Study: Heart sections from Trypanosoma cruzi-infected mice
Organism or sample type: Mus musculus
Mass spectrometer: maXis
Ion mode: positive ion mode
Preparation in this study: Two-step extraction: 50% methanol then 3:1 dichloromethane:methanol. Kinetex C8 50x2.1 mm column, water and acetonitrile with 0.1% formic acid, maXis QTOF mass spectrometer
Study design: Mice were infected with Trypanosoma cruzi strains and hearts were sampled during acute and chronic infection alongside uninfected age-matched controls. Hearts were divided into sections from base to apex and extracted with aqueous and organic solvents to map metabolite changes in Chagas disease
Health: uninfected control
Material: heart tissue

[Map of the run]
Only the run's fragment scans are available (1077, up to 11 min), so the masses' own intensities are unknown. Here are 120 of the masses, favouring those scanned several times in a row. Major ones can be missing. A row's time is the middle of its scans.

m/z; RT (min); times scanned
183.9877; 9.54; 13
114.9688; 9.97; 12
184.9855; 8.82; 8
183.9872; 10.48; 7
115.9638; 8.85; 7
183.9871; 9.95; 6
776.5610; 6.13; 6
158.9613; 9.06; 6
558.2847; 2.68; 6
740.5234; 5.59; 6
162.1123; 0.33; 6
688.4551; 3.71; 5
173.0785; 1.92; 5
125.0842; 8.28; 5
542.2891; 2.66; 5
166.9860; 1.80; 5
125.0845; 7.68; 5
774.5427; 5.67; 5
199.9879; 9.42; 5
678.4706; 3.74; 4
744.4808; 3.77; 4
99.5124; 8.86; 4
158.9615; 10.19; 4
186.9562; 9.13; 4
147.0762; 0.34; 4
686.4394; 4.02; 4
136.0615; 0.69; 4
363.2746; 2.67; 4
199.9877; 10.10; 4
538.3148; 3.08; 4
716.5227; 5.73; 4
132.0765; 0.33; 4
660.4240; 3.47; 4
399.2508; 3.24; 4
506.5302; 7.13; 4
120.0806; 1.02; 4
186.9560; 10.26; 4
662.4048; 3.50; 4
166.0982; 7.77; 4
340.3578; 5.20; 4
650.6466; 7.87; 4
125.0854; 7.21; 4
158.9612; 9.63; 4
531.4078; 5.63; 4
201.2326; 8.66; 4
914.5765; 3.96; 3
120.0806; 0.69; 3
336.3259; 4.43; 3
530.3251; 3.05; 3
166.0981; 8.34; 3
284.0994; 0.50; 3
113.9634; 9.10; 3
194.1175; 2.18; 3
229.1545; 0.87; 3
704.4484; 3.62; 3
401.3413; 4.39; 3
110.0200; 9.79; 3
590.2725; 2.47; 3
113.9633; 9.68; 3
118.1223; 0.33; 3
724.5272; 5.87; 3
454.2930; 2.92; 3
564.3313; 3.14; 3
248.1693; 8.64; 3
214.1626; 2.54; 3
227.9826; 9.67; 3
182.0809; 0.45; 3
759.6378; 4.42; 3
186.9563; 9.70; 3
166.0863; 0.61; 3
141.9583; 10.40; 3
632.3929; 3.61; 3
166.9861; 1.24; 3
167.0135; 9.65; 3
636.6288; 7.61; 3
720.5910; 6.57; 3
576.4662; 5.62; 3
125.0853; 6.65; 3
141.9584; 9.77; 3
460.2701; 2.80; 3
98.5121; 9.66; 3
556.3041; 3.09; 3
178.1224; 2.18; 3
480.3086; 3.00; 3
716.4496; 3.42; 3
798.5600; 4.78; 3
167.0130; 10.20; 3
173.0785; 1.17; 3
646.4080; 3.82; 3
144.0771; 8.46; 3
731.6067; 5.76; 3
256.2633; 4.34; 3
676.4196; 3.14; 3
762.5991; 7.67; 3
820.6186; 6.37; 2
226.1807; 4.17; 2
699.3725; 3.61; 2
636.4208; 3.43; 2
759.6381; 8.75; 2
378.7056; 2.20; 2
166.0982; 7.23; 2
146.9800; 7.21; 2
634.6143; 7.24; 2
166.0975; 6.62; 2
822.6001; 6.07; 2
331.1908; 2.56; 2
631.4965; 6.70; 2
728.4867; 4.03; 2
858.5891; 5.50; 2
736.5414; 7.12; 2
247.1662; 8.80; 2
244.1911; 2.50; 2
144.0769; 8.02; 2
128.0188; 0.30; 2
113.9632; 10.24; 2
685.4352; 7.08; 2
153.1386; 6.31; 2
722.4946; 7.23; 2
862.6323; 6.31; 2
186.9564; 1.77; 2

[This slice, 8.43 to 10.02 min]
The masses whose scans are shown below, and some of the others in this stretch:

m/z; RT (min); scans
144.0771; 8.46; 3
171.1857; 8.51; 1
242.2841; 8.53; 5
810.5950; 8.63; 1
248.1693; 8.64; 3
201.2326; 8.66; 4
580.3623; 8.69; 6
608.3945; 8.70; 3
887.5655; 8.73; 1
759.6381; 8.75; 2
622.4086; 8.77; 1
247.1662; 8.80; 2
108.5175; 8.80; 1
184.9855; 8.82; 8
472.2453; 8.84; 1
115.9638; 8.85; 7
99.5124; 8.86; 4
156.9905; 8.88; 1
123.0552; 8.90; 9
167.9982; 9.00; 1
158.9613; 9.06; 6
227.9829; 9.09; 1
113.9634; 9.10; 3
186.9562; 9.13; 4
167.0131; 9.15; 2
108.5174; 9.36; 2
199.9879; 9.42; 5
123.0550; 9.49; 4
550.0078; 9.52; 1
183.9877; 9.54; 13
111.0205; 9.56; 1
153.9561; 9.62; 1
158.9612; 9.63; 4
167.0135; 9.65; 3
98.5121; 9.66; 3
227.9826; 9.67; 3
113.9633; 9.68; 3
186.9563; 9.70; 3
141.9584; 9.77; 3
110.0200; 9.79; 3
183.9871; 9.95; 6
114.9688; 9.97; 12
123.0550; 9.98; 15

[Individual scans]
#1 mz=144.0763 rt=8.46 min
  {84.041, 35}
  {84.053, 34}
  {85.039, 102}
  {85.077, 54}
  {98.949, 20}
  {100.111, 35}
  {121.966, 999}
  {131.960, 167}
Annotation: Ion formula probably C5H10N3O2+. This scan alone may not settle the call. Some main peaks are unassigned, so the spectrum may be mixed.

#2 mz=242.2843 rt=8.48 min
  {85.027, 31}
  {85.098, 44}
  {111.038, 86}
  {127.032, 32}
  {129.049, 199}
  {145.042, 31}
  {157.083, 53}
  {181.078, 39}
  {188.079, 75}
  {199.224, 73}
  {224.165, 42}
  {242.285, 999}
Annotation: Ion formula probably C16H36N+.

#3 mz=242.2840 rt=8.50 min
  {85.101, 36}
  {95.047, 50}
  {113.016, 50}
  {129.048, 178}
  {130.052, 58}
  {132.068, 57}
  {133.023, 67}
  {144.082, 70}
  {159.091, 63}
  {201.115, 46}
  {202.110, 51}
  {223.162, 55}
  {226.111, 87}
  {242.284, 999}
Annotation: Ion formula probably C16H36N+. This scan alone may not settle the call.

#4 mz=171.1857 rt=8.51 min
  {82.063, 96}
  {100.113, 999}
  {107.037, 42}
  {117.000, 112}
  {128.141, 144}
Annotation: C10H23N2+; most likely C10H22N2 as [M+H]+. No structure assigned.
Peaks: m/z 82.063 C5H8N+ | m/z 100.113 C6H14N+ (C4H9N lost) | m/z 128.141 C8H18N+ (C2H5N lost)

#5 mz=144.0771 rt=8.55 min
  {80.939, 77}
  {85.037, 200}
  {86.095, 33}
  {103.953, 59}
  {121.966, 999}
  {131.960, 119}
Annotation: The ion is C5H10N3O2+. This scan alone may not settle the call. Some main peaks are unassigned, so the spectrum may be mixed.

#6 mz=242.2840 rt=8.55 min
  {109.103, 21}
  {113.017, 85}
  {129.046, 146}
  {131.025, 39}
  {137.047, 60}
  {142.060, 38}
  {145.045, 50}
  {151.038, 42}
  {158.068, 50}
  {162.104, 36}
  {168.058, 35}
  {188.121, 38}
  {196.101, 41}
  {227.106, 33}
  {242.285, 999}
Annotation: Ion formula probably C16H36N+. This scan alone may not settle the call.

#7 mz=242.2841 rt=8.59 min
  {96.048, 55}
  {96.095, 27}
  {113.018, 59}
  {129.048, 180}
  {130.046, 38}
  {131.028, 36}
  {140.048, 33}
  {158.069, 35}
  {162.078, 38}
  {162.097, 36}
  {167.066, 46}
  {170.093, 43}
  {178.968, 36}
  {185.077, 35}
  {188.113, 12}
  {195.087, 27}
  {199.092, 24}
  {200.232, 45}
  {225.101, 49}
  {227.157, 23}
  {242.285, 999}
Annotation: The ion is C16H36N+. This scan alone may not settle the call.

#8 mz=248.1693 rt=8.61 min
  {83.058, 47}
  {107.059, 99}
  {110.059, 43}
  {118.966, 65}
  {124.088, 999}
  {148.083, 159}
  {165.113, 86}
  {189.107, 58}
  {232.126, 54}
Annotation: Ion formula probably C12H19N6+. What was isolated is the M+1 isotope of that ion.

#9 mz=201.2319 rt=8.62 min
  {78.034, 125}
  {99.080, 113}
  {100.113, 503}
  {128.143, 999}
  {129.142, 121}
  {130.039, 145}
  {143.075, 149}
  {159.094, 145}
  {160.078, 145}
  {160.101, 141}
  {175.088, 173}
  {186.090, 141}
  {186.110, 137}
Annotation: The ion is C12H29N2+. This scan alone may not settle the call.

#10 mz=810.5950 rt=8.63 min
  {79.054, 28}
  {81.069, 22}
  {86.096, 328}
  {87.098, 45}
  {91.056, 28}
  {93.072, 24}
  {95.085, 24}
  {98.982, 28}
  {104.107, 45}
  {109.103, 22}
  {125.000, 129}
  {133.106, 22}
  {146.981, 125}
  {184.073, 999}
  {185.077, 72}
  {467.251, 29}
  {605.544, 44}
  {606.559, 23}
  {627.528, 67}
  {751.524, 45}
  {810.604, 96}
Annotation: C46H85NO8P+; most likely C46H84NO8P as [M+H]+. No structure assigned. Class: Glycerophospholipids.
Peaks: m/z 86.096 C5H12N+ | m/z 104.107 C5H14NO+ | m/z 751.524 C43H76O8P+ (C3H9N lost) | m/z 810.604 C46H85NO8P+ (precursor)

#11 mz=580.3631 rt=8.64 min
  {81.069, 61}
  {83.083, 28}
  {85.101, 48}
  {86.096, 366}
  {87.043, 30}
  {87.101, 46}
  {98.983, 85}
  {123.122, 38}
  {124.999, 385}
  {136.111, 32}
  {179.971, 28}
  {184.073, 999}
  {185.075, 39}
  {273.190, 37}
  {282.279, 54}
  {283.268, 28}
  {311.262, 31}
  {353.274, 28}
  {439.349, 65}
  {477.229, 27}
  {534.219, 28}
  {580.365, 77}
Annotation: Ion formula probably C28H55NO9P+. Class: Glycerophospholipids.
Peaks: m/z 81.069 C6H9+ | m/z 85.101 C6H13+ | m/z 86.096 C5H12N+ | m/z 98.983 H4O4P+ | m/z 282.279 C18H36NO+ | m/z 439.349 C23H52O5P+ | m/z 580.365 C28H55NO9P+ (precursor)

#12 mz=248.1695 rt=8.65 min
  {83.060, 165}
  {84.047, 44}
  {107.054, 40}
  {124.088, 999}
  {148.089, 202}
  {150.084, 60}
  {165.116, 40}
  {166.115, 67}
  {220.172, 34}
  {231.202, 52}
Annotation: Ion formula probably C12H19N6+. What was isolated is the M+1 isotope of that ion.

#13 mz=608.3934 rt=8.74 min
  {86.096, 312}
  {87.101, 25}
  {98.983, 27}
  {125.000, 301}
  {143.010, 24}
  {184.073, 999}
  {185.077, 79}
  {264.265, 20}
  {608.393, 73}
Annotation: C30H59NO9P+; most likely C30H58NO9P as [M+H]+. No structure assigned. Class: Glycerophospholipids.
Peaks: m/z 86.096 C5H12N+ | m/z 608.393 C30H59NO9P+ (precursor)

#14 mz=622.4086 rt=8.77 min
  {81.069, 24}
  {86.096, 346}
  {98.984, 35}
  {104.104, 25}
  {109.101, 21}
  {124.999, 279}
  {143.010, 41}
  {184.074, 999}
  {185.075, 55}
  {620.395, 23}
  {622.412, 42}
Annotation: C31H61NO9P+; most likely C31H61NO9P as [M]+. No structure assigned. Class: Glycerophospholipids.
Peaks: m/z 86.096 C5H12N+ | m/z 143.010 C2H8O5P+ | m/z 622.412 C31H61NO9P+ (precursor)

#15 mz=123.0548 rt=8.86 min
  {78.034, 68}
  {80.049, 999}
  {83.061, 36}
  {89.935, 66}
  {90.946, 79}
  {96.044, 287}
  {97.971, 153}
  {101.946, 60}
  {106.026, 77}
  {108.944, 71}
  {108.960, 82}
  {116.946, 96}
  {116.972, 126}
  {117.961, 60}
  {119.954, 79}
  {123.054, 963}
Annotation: C6H7N2O+; most likely C6H6N2O as [M+H]+. No structure assigned. Class: Pyridines and derivatives.
Candidates for C6H6N2O [M+H]+, with the chance of each: Nicotinamide, NC(=O)c1cccnc1 (32%) | 4H-pyridine-4-carboxamide, NC(=O)C1C=C=NC=C1 (10%) | none of these (58%)
Peaks: m/z 78.034 C5H4N+ (CH3NO lost) | m/z 80.049 C5H6N+ (HNCO lost) | m/z 96.044 C5H6NO+ (HCN lost) | m/z 123.054 C6H7N2O+ (precursor)

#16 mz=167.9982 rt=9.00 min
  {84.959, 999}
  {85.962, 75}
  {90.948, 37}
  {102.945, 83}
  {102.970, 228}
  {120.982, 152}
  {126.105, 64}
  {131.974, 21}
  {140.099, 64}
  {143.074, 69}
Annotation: Reads as inorganic or metal-containing ion.

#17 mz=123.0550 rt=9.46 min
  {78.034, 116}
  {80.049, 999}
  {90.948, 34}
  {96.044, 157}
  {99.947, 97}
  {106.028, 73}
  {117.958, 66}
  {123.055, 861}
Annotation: Best structure, with high confidence: Nicotinamide, NC(=O)c1cccnc1 (C6H6N2O, [M+H]+). Class: Pyridines and derivatives.
Candidates for C6H6N2O [M+H]+, with the chance of each: Nicotinamide, NC(=O)c1cccnc1 (96%) | none of these (4%)
Peaks: m/z 78.034 C5H4N+ (CH3NO lost) | m/z 80.049 C5H6N+ (HNCO lost) | m/z 96.044 C5H6NO+ (HCN lost) | m/z 106.028 C6H4NO+ (NH3 lost) | m/z 123.055 C6H7N2O+ (precursor)

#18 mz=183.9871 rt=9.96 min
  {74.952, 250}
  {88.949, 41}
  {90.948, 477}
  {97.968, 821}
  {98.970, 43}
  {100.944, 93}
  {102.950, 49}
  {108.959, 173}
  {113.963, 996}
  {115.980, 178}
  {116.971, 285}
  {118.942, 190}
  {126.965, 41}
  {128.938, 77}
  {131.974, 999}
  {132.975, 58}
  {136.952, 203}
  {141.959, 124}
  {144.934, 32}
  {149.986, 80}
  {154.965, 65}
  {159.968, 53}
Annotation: Reads as inorganic or metal-containing ion.

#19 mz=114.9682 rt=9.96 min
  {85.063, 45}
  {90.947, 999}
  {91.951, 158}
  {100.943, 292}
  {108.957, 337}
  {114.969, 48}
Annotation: Reads as inorganic or metal-containing ion. This scan alone may not settle the call.

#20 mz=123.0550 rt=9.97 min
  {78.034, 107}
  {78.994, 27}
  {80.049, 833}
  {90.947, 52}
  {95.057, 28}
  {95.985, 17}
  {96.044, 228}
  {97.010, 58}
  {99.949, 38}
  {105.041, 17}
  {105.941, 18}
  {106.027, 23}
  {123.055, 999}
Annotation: Likely Nicotinamide, NC(=O)c1cccnc1 (C6H6N2O, [M+H]+). Class: Pyridines and derivatives.
Candidates for C6H6N2O [M+H]+, with the chance of each: Nicotinamide, NC(=O)c1cccnc1 (89%) | none of these (11%)
Peaks: m/z 78.034 C5H4N+ (CH3NO lost) | m/z 80.049 C5H6N+ (HNCO lost) | m/z 96.044 C5H6NO+ (HCN lost) | m/z 123.055 C6H7N2O+ (precursor)

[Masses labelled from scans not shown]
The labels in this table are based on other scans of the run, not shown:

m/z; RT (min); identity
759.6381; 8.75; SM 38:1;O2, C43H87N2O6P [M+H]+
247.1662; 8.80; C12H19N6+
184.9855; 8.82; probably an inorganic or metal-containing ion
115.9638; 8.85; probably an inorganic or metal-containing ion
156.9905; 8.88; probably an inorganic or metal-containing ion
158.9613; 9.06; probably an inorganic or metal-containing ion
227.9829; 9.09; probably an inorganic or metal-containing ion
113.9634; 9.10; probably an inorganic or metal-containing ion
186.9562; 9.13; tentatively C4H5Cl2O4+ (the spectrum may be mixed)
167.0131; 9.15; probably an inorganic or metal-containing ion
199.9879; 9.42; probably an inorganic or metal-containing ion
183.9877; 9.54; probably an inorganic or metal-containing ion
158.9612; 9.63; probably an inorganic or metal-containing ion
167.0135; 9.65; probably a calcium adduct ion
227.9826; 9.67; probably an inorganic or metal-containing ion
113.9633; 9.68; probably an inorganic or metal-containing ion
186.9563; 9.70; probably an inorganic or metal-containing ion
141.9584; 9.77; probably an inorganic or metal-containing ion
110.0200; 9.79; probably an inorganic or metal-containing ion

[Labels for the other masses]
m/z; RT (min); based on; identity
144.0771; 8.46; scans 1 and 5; tentatively C5H10N3O2+ (the spectrum may be mixed)
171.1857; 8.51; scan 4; probably C10H22N2 [M+H]+
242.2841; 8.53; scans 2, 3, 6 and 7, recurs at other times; tentatively C16H36N+ (perhaps background, or a peak's tail)
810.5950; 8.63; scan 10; probably C46H84NO8P [M+H]+
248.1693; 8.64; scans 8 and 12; perhaps an isotope peak of C12H19N6+
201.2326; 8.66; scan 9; probably C12H29N2+
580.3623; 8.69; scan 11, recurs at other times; tentatively C28H55NO9P+ (perhaps background, or a peak's tail)
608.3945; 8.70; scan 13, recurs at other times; probably C30H58NO9P [M+H]+ (perhaps background, or a peak's tail)
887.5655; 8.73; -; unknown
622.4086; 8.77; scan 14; probably C31H61NO9P [M]+
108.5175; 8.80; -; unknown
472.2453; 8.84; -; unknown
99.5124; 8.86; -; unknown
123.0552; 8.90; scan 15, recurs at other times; probably C6H6N2O [M+H]+ (perhaps background, or a peak's tail)
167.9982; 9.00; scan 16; probably an inorganic or metal-containing ion
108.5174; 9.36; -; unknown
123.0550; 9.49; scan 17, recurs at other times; Nicotinamide, C6H6N2O [M+H]+ (perhaps background, or a peak's tail)
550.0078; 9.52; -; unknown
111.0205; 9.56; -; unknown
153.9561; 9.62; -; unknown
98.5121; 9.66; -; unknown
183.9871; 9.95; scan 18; probably an inorganic or metal-containing ion
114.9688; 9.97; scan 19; probably an inorganic or metal-containing ion
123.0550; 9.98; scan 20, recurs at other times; likely Nicotinamide, C6H6N2O [M+H]+ (perhaps background, or a peak's tail)